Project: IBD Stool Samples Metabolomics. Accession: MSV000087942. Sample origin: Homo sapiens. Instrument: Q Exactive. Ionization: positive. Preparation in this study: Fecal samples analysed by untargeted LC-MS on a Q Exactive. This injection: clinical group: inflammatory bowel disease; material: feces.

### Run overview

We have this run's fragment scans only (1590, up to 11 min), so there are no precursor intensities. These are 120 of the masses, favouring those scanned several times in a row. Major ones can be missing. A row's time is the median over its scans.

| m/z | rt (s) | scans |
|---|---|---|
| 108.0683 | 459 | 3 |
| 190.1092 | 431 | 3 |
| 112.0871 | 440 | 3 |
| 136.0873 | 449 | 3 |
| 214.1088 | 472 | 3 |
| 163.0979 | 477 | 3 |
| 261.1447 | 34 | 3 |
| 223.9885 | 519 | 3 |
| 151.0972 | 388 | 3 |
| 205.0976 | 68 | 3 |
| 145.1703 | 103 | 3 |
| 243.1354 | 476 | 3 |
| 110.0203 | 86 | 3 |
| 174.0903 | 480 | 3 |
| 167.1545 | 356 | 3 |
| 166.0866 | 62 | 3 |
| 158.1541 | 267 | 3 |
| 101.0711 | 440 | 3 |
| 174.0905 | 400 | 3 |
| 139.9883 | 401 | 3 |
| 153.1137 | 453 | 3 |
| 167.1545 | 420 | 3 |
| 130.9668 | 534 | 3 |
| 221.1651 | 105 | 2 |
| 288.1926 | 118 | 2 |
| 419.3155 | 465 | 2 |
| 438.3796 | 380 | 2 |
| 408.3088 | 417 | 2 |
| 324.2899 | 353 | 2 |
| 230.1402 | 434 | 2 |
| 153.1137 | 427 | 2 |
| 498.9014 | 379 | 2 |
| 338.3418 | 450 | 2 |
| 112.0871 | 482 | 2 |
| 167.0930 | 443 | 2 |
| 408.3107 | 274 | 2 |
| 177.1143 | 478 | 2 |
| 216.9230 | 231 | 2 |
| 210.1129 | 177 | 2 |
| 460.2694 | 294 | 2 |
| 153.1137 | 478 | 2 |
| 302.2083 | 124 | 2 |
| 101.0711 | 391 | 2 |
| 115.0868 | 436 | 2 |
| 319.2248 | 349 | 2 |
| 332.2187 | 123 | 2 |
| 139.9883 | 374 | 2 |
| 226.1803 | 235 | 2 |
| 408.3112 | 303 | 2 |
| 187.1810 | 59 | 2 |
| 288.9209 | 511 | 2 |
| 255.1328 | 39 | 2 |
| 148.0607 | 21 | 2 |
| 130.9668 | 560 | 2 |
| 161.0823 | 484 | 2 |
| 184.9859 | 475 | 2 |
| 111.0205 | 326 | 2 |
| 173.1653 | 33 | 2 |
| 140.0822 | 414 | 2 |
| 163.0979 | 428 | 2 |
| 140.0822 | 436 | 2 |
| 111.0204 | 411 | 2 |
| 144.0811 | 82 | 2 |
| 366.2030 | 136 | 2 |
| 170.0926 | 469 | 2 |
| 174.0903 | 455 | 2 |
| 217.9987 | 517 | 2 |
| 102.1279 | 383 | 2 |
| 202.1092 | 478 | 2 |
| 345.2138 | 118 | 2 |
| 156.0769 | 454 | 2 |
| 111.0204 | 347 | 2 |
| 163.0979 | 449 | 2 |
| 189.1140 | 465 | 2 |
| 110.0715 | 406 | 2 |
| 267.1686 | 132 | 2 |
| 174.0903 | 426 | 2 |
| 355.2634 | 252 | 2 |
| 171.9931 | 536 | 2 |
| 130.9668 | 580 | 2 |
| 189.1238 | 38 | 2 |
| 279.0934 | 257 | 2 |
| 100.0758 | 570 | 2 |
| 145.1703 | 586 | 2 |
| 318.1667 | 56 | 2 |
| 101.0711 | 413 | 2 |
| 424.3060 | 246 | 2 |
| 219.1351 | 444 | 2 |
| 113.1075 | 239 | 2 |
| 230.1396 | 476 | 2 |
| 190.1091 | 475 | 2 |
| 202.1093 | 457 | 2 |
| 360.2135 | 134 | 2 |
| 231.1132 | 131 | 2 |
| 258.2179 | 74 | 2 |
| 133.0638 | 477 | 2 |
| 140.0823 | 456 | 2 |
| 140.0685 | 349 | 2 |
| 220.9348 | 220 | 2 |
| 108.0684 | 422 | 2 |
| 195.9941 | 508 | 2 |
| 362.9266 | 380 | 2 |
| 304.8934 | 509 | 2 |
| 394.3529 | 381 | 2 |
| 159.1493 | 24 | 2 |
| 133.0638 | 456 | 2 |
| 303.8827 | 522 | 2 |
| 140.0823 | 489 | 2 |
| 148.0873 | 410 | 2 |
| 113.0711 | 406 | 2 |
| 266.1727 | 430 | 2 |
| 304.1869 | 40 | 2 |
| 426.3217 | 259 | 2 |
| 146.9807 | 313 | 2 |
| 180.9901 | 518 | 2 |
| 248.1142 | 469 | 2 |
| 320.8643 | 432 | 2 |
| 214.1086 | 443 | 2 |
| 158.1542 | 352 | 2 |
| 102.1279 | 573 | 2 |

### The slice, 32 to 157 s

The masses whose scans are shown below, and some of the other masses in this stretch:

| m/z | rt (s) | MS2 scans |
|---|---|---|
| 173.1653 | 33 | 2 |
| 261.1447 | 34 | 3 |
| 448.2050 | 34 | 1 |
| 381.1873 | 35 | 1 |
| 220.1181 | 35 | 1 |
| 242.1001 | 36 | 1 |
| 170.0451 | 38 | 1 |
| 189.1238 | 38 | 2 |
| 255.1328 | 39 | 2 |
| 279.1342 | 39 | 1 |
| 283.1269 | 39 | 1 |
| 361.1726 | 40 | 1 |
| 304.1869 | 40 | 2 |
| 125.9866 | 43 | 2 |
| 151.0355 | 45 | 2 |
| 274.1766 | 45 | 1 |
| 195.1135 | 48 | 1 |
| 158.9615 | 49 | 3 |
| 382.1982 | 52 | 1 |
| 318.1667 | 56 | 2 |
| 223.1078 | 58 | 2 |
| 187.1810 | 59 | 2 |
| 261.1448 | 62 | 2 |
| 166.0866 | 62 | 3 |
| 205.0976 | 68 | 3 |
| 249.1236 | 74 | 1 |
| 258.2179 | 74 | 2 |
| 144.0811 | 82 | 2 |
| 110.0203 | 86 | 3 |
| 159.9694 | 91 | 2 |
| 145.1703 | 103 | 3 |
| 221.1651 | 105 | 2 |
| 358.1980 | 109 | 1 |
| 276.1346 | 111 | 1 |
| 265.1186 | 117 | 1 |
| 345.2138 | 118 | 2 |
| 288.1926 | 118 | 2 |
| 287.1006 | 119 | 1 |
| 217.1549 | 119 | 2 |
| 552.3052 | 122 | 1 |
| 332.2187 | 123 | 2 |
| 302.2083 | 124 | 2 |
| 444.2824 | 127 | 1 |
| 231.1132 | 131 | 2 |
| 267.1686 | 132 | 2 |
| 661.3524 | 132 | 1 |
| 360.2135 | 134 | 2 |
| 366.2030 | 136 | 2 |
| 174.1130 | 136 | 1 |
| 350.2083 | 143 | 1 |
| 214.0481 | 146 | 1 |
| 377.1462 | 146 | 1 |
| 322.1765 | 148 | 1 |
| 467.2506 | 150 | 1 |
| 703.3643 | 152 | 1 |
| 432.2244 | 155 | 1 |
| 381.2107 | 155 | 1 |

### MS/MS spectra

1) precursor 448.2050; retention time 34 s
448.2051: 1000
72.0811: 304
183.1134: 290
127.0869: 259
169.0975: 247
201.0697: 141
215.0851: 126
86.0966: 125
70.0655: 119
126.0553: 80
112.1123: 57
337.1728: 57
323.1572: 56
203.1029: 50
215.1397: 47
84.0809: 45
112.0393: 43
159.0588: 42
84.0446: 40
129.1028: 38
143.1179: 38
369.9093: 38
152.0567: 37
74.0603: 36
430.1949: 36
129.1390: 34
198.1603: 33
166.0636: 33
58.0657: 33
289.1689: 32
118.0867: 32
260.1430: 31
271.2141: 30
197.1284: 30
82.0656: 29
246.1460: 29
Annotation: Ion formula probably C17H30N5O9+. This ion alone may not settle the call.
Peak formulas, by exact mass: 448.2051 precursor; 430.1949 C17H28N5O8+ (H2O lost); 337.1728 C12H25N4O7+; 323.1572 C11H23N4O7+; 271.2141 C13H27N4O2+; 246.1460 C10H20N3O4+; 215.1397 C10H19N2O3+; 203.1029 C8H15N2O4+; 198.1603 C10H20N3O+; 197.1284 C10H17N2O2+; 183.1134 C9H15N2O2+; 169.0975 C8H13N2O2+; 166.0636 C9H10O3+•; 152.0567 C5H6N5O+; 143.1179 C7H15N2O+; 129.1390 C7H17N2+; 129.1028 C6H13N2O+; 127.0869 C6H11N2O+; 126.0553 C6H8NO2+; 118.0867 C5H12NO2+; 112.1123 C7H14N+; 112.0393 C5H6NO2+; 86.0966 C5H12N+; 84.0809 C5H10N+; 84.0446 C4H6NO+; 82.0656 C5H8N+; 74.0603 C3H8NO+; 72.0811 C4H10N+; 70.0655 C4H8N+; 58.0657 C3H8N+

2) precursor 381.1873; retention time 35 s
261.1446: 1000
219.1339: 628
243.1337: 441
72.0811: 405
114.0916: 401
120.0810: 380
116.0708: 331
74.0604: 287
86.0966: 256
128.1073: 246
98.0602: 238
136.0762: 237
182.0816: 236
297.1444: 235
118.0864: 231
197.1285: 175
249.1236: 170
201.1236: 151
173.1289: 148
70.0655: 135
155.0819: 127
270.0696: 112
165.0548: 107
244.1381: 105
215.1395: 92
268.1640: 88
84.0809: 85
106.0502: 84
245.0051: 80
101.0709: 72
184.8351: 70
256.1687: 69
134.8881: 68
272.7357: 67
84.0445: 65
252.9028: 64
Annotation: C15H29N2O9+; most likely C15H28N2O9 as [M+H]+. No structure assigned.
Peak formulas, by exact mass: 297.1444 C14H21N2O5+; 261.1446 C11H21N2O5+; 249.1236 C13H17N2O3+; 243.1337 C11H19N2O4+; 219.1339 C9H19N2O4+; 215.1395 C10H19N2O3+; 201.1236 C9H17N2O3+; 197.1285 C10H17N2O2+; 182.0816 C9H12NO3+; 173.1289 C8H17N2O2+; 165.0548 C9H9O3+; 155.0819 C7H11N2O2+; 136.0762 C8H10NO+; 128.1073 C7H14NO+; 120.0810 C8H10N+; 118.0864 C5H12NO2+; 116.0708 C5H10NO2+; 114.0916 C6H12NO+; 106.0502 C3H8NO3+; 101.0709 C4H9N2O+; 98.0602 C5H8NO+; 86.0966 C5H12N+; 84.0809 C5H10N+; 84.0445 C4H6NO+; 74.0604 C3H8NO+; 72.0811 C4H10N+; 70.0655 C4H8N+

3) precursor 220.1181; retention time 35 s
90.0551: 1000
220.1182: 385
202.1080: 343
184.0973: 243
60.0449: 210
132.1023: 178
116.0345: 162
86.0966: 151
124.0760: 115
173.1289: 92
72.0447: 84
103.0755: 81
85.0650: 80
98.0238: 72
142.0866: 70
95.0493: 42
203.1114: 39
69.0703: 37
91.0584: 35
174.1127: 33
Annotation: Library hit: pantothenic acid; C9H17NO5; [M+H]+; O=C(NCCC(=O)O)C(O)C(C)(C)CO.
Peak formulas, by exact mass: 220.1182 precursor; 202.1080 C9H16NO4+ (H2O lost); 184.0973 C9H14NO3+ (2 H2O lost); 174.1127 C8H16NO3+ (CH2O2 lost); 142.0866 C7H12NO2+ (C2H6O3 lost); 124.0760 C7H10NO+; 116.0345 C4H6NO3+ (piece *C(=O)NCCC(=O)O); 103.0755 C5H11O2+ (piece *C(O)C(C)(C)CO); 98.0238 C4H4NO2+; 95.0493 C6H7O+; 90.0551 C3H8NO2+; 86.0966 C5H12N+; 85.0650 C5H9O+; 72.0447 C3H6NO+; 69.0703 C5H9+

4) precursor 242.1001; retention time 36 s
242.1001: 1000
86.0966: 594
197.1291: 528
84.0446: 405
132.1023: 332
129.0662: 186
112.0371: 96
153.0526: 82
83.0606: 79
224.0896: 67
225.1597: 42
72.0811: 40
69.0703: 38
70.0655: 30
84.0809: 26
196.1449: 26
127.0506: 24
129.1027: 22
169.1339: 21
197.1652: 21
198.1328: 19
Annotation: Appears at about the same time as scan 3, and the two masses fit one molecule, C9H17NO5, as [M+H]+ there and [M+Na]+ here. Tentatively pantothenic acid, CC(C)(CO)C(O)C(=O)NCCC(=O)O (C9H17NO5, [M+Na]+).
Chance of each structure for C9H17NO5 [M+Na]+: pantothenic acid, CC(C)(CO)C(O)C(=O)NCCC(=O)O, p=0.60; none of these, p=0.40
Peak formulas, by exact mass: 242.1001 precursor; 224.0896 C9H15NNaO4+ (H2O lost); 153.0526 C6H10NaO3+ (C3H7NO2 lost); 132.1023 C6H14NO2+; 112.0371 C3H7NNaO2+; 86.0966 C5H12N+; 84.0809 C5H10N+; 84.0446 C4H6NO+; 72.0811 C4H10N+; 70.0655 C4H8N+; 69.0703 C5H9+

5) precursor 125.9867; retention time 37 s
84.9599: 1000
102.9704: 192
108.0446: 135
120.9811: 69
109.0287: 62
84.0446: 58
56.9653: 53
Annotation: Likely calcium adduct ion: CaC3H4NO2+.

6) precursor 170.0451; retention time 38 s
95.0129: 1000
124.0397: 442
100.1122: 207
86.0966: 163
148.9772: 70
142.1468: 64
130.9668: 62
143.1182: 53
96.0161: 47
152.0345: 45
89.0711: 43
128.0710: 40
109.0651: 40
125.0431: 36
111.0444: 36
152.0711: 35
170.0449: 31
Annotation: Tentatively N-(2-furoyl)glycine, O=C(O)CNC(=O)c1ccco1 (C7H7NO4, [M+H]+).
Chance of each structure for C7H7NO4 [M+H]+: N-(2-furoyl)glycine, O=C(O)CNC(=O)c1ccco1, p=0.55; none of these, p=0.45
Peak formulas, by exact mass: 170.0449 precursor; 152.0345 C7H6NO3+ (H2O lost); 124.0397 C6H6NO2+ (CH2O2 lost); 95.0129 C5H3O2+ (C2H5NO2 lost)

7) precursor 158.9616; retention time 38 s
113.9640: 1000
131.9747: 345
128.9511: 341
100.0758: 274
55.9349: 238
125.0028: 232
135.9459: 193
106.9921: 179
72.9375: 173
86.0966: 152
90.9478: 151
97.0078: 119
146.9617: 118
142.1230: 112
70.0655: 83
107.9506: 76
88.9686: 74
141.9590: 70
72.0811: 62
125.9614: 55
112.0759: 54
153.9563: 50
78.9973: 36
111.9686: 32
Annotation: Likely salt cluster ion.

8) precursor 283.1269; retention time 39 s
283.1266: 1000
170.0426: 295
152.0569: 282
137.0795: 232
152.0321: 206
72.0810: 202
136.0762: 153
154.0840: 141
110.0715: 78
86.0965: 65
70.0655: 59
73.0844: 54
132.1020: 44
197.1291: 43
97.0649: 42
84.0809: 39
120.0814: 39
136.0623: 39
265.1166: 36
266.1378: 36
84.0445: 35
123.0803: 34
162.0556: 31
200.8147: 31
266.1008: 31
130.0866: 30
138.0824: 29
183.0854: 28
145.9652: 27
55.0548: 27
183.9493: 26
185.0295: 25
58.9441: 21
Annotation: C11H20N2NaO5+; most likely C11H20N2O5 as [M+Na]+. No structure assigned. This scan alone may not settle the call.
Peak formulas, by exact mass: 283.1266 precursor; 266.1008 C11H17NNaO5+ (NH3 lost); 265.1166 C11H18N2NaO4+ (H2O lost); 197.1291 C10H17N2O2+ (CH3NaO3 lost); 170.0426 C5H9NNaO4+; 162.0556 C9H8NO2+; 154.0840 C6H13NNaO2+; 152.0321 C5H7NNaO3+; 136.0762 C8H10NO+; 132.1020 C6H14NO2+; 130.0866 C6H12NO2+; 123.0803 C8H11O+; 120.0814 C8H10N+; 97.0649 C6H9O+; 86.0965 C5H12N+; 84.0809 C5H10N+; 84.0445 C4H6NO+; 72.0810 C4H10N+; 70.0655 C4H8N+; 55.0548 C4H7+

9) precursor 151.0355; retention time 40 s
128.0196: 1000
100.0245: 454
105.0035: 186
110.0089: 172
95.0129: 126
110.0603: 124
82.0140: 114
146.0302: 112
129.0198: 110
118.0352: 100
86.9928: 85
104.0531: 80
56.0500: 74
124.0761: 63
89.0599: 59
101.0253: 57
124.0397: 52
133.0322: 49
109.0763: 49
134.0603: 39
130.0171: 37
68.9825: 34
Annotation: Likely magnesium adduct ion: MgC5H7N2O2+.

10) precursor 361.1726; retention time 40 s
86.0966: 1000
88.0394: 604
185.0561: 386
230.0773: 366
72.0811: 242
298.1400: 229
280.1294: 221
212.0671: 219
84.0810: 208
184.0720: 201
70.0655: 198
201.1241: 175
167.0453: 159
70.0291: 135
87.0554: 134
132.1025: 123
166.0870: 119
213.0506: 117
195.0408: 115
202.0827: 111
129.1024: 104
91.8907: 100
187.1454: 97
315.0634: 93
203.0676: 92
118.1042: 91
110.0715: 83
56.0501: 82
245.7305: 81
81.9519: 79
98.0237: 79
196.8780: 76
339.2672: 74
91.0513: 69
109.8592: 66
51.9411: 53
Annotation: C14H25N4O7+; most likely C14H24N4O7 as [M+H]+. No structure assigned.
Peak formulas, by exact mass: 298.1400 C13H20N3O5+ (CH5NO2 lost); 280.1294 C13H18N3O4+; 230.0773 C8H12N3O5+; 213.0506 C8H9N2O5+; 212.0671 C8H10N3O4+; 203.0676 C7H11N2O5+; 202.0827 C7H12N3O4+; 201.1241 C9H17N2O3+; 195.0408 C8H7N2O4+; 187.1454 C9H19N2O2+; 185.0561 C7H9N2O4+; 184.0720 C7H10N3O3+; 167.0453 C7H7N2O3+; 166.0870 C9H12NO2+; 132.1025 C6H14NO2+; 129.1024 C6H13N2O+; 110.0715 C5H8N3+; 98.0237 C4H4NO2+; 91.0513 C2H7N2O2+; 88.0394 C3H6NO2+; 87.0554 C3H7N2O+; 86.0966 C5H12N+; 84.0810 C5H10N+; 72.0811 C4H10N+; 70.0655 C4H8N+; 70.0291 C3H4NO+; 56.0501 C3H6N+

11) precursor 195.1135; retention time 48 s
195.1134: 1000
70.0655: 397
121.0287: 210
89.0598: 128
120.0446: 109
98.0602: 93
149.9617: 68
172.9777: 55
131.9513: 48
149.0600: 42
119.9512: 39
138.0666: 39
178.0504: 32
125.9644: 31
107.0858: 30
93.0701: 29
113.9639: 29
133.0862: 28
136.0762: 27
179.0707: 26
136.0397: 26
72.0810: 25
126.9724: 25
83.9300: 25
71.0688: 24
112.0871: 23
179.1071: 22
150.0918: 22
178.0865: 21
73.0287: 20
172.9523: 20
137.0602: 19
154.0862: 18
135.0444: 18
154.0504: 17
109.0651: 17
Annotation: [M+H]+ of C10H14N2O2; a weak lead is O=C1C2CCCN2C(=O)C2CCCN12 or something close to it.
Peak formulas, by exact mass: 195.1134 precursor; 178.0865 C10H12NO2+ (NH3 lost); 154.0862 C8H12NO2+ (C2H3N lost); 150.0918 C9H12NO+ (CH3NO lost); 149.0600 C9H9O2+ (CH6N2 lost); 137.0602 C8H9O2+ (C2H6N2 lost); 136.0762 C8H10NO+ (C2H5NO lost); 136.0397 C7H6NO2+ (C3H9N lost); 135.0444 C8H7O2+ (C2H8N2 lost); 121.0287 C7H5O2+ (C3H10N2 lost); 120.0446 C7H6NO+ (C3H9NO lost); 109.0651 C7H9O+ (C3H6N2O lost); 107.0858 C8H11+ (C2H4N2O2 lost); 98.0602 C5H8NO+ (C5H7NO lost); 93.0701 C7H9+; 73.0287 C3H5O2+; 72.0810 C4H10N+; 70.0655 C4H8N+

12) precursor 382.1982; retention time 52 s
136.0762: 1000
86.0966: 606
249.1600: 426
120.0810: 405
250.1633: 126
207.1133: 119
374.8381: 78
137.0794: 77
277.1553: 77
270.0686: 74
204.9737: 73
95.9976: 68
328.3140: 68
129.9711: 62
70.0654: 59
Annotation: C18H28N3O6+; most likely C18H27N3O6 as [M+H]+. No structure assigned.
Peak formulas, by exact mass: 277.1553 C15H21N2O3+; 249.1600 C14H21N2O2+; 207.1133 C11H15N2O2+; 136.0762 C8H10NO+; 120.0810 C8H10N+; 86.0966 C5H12N+; 70.0654 C4H8N+

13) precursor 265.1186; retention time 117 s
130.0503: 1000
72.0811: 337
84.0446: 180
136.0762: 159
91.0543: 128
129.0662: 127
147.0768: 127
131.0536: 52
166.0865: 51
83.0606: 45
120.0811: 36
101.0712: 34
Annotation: [M+H]+ of Phenylacetylglutamine (C13H16N2O4); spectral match. NC(=O)CCC(NC(=O)Cc1ccccc1)C(=O)O.
Peak formulas, by exact mass: 147.0768 C5H11N2O3+ (piece *NC(CCC(N)=O)C(=O)O); 136.0762 C8H10NO+ (piece *NC(=O)Cc1ccccc1); 130.0503 C5H8NO3+ (piece *C(CCC(N)=O)C(=O)O); 129.0662 C5H9N2O2+; 101.0712 C4H9N2O+; 91.0543 C7H7+ benzyl/tropylium; 84.0446 C4H6NO+; 83.0606 C4H7N2+

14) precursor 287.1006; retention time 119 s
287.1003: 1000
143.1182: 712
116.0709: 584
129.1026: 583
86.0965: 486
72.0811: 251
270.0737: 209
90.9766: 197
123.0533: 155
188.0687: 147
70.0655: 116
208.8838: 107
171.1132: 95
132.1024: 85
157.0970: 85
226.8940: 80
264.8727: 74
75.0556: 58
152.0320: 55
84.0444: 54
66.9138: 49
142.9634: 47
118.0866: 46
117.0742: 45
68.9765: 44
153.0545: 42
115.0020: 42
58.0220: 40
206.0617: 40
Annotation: Appears at about the same time as scan 13, and the two masses fit one molecule, C13H16N2O4, as [M+H]+ there and [M+Na]+ here. So this ion is probably C13H16N2NaO4+.
Peak formulas, by exact mass: 287.1003 precursor; 270.0737 C13H13NNaO4+ (NH3 lost); 188.0687 C9H11NNaO2+ (C4H5NO2 lost); 157.0970 C7H13N2O2+; 153.0545 C8H9O3+; 152.0320 C5H7NNaO3+; 129.1026 C6H13N2O+; 123.0533 C4H8N2NaO+; 118.0866 C5H12NO2+; 116.0709 C5H10NO2+; 115.0020 C4H3O4+; 86.0965 C5H12N+; 84.0444 C4H6NO+; 75.0556 C2H7N2O+; 72.0811 C4H10N+; 70.0655 C4H8N+

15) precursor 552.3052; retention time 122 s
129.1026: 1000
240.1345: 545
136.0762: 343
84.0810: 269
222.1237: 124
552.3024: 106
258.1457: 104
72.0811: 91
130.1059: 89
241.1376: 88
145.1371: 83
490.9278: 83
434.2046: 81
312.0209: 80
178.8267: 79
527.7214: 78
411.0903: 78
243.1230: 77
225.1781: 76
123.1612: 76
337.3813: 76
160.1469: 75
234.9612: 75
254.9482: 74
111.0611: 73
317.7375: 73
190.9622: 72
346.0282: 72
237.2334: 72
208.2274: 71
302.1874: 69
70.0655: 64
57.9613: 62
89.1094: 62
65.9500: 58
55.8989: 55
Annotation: C26H42N5O8+; most likely C26H41N5O8 as [M+H]+. No structure assigned. This scan alone may not settle the call.
Peak formulas, by exact mass: 552.3024 precursor; 434.2046 C20H28N5O6+; 312.0209 C9H6N5O8+; 302.1874 C17H24N3O2+; 258.1457 C11H20N3O4+; 243.1230 C12H19O5+; 240.1345 C11H18N3O3+; 237.2334 C15H29N2+; 222.1237 C11H16N3O2+; 136.0762 C8H10NO+; 129.1026 C6H13N2O+; 84.0810 C5H10N+; 72.0811 C4H10N+; 70.0655 C4H8N+

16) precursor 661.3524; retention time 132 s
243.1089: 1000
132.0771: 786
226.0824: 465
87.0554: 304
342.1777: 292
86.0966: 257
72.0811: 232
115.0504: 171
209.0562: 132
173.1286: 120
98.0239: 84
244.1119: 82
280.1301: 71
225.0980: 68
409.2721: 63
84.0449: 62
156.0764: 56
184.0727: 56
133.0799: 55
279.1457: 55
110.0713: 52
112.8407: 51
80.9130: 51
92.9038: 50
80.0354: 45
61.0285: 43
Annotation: By mass alone: 173.1286 C8H17N2O2+, 115.0504 C4H7N2O2+, 110.0713 C5H8N3+, 98.0239 C4H4NO2+, 87.0554 C3H7N2O+, 86.0966 C5H12N+, 84.0449 C4H6NO+, 72.0811 C4H10N+.

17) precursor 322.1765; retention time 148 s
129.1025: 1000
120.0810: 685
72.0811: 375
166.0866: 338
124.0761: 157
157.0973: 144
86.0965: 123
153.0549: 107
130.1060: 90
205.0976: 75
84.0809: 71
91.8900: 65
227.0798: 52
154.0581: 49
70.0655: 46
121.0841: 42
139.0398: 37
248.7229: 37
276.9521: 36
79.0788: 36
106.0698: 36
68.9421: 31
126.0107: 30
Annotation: [M+H]+ of C16H23N3O4; a weak lead is Val-Gly-Phe, CC(C)C(N)C(=O)NCC(=O)NC(Cc1ccccc1)C(=O)O or something close to it.
Peak formulas, by exact mass: 205.0976 C11H13N2O2+; 166.0866 C9H12NO2+; 157.0973 C7H13N2O2+; 153.0549 C8H9O3+; 129.1025 C6H13N2O+; 124.0761 C7H10NO+; 120.0810 C8H10N+; 86.0965 C5H12N+; 84.0809 C5H10N+; 72.0811 C4H10N+; 70.0655 C4H8N+

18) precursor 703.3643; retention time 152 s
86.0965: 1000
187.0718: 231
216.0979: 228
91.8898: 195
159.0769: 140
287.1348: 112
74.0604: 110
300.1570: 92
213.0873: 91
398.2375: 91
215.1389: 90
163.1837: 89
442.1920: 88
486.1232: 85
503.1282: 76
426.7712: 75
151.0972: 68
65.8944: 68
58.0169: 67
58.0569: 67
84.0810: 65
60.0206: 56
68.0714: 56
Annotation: By mass alone: 159.0769 C6H11N2O3+, 151.0972 C6H15O4+, 86.0965 C5H12N+, 84.0810 C5H10N+, 74.0604 C3H8NO+. Commonly read as 86.0965 (leucine or isoleucine immonium), though other structures fit.

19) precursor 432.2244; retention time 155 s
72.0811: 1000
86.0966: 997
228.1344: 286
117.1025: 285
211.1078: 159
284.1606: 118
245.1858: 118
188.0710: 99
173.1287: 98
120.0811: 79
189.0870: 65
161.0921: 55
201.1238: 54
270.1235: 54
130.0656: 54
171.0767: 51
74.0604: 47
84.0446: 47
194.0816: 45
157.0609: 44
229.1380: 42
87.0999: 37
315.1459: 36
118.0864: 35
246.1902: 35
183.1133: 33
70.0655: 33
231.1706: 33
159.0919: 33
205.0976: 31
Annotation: [M+H]+ of C21H29N5O5; probably CC(C)C(N)C(=O)NC(CCC(N)=O)C(=O)NC(Cc1c[nH]c2ccccc12)C(=O)O or a near isomer.
Peak formulas, by exact mass: 284.1606 C13H22N3O4+; 270.1235 C15H16N3O2+; 245.1858 C12H25N2O3+; 228.1344 C10H18N3O3+; 211.1078 C10H15N2O3+; 201.1238 C9H17N2O3+; 194.0816 C10H12NO3+; 189.0870 C7H13N2O4+; 188.0710 C11H10NO2+; 173.1287 C8H17N2O2+; 171.0767 C7H11N2O3+; 161.0921 C6H13N2O3+; 157.0609 C6H9N2O3+; 130.0656 C9H8N+; 120.0811 C8H10N+; 117.1025 C5H13N2O+; 86.0966 C5H12N+; 84.0446 C4H6NO+; 74.0604 C3H8NO+; 72.0811 C4H10N+

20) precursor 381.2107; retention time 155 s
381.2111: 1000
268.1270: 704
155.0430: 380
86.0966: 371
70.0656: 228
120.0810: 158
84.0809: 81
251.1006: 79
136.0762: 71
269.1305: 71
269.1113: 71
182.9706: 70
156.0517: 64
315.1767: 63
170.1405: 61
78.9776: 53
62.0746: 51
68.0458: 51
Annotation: C16H30N4NaO5+; most likely C16H30N4O5 as [M+Na]+. No structure assigned.
Peak formulas, by exact mass: 381.2111 precursor; 269.1113 C10H18N2NaO5+; 268.1270 C10H19N3NaO4+; 251.1006 C10H16N2NaO4+; 155.0430 C4H8N2NaO3+; 136.0762 C8H10NO+; 120.0810 C8H10N+; 86.0966 C5H12N+; 84.0809 C5H10N+; 70.0656 C4H8N+

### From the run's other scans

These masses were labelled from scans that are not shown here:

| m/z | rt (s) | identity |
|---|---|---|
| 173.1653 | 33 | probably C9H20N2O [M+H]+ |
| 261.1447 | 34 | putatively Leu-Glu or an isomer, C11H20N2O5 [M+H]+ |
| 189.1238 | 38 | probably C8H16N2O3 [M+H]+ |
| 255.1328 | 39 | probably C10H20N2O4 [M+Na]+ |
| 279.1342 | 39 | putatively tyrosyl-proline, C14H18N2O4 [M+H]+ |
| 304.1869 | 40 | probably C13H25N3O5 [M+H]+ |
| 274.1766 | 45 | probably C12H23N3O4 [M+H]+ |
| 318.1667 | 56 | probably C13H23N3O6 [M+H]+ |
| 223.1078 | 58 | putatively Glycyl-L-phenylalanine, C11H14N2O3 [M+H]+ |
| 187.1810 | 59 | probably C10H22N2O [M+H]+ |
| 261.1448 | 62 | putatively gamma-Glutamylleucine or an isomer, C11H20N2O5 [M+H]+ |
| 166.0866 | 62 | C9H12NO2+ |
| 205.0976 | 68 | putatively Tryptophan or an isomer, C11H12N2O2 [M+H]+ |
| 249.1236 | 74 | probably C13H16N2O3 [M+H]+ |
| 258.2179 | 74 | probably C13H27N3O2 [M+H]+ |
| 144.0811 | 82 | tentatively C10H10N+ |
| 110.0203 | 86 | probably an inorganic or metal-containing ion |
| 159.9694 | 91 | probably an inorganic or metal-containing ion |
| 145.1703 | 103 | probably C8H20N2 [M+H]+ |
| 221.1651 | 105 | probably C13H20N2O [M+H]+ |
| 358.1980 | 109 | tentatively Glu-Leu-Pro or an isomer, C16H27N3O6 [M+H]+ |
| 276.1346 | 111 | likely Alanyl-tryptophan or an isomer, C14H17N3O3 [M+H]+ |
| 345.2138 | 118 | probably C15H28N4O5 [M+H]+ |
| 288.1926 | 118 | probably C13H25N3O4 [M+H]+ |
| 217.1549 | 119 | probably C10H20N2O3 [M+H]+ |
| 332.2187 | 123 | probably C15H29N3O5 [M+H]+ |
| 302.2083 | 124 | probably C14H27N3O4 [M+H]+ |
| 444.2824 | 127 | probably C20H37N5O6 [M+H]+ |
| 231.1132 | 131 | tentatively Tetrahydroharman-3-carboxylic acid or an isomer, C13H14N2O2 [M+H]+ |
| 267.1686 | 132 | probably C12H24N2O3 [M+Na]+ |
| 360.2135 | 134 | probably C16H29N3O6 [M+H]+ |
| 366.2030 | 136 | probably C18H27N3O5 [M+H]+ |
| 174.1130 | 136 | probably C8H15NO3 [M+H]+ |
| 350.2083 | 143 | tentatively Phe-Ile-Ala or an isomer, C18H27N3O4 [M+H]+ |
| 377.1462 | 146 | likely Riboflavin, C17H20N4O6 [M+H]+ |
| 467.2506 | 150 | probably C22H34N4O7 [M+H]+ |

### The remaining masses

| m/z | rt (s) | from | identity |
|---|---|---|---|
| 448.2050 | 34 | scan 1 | tentatively C17H30N5O9+ |
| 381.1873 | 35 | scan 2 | probably C15H28N2O9 [M+H]+ |
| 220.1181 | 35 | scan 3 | putatively pantothenic acid, C9H17NO5 [M+H]+ |
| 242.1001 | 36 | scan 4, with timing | probably [M+Na]+ of the molecule that gives 220.1181 (putatively pantothenic acid) |
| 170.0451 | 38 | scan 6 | tentatively N-(2-furoyl)glycine, C7H7NO4 [M+H]+ |
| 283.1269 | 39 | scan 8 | probably C11H20N2O5 [M+Na]+ |
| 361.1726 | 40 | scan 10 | probably C14H24N4O7 [M+H]+ |
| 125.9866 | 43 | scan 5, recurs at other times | probably a calcium adduct ion (perhaps background, or a peak's tail) |
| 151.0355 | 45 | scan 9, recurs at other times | probably a magnesium adduct ion (perhaps background, or a peak's tail) |
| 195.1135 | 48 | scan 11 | tentatively O=C1C2CCCN2C(=O)C2CCCN12 or an isomer, C10H14N2O2 [M+H]+ |
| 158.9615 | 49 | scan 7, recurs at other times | probably a salt cluster ion (perhaps background, or a peak's tail) |
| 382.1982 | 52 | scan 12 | probably C18H27N3O6 [M+H]+ |
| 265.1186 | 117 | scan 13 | putatively Phenylacetylglutamine, C13H16N2O4 [M+H]+ |
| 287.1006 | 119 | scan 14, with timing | probably [M+Na]+ of the molecule that gives 265.1186 (putatively Phenylacetylglutamine) |
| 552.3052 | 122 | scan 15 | probably C26H41N5O8 [M+H]+ |
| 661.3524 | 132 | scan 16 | no label |
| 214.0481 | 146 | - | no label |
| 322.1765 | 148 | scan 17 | tentatively Val-Gly-Phe or an isomer, C16H23N3O4 [M+H]+ |
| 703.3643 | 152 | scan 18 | no label |
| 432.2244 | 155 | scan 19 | likely CC(C)C(N)C(=O)NC(CCC(N)=O)C(=O)NC(Cc1c[nH]c2ccccc12)C(=O)O or an isomer, C21H29N5O5 [M+H]+ |
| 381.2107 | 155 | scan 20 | probably C16H30N4O5 [M+Na]+ |

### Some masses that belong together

- At 35 s, 2 masses probably come from one molecule, putatively pantothenic acid (C9H17NO5): 220.1181 [M+H]+ and 242.1001 [M+Na]+.
- At 117 s, 2 masses probably come from one molecule, putatively Phenylacetylglutamine (C13H16N2O4): 265.1186 [M+H]+ and 287.1006 [M+Na]+.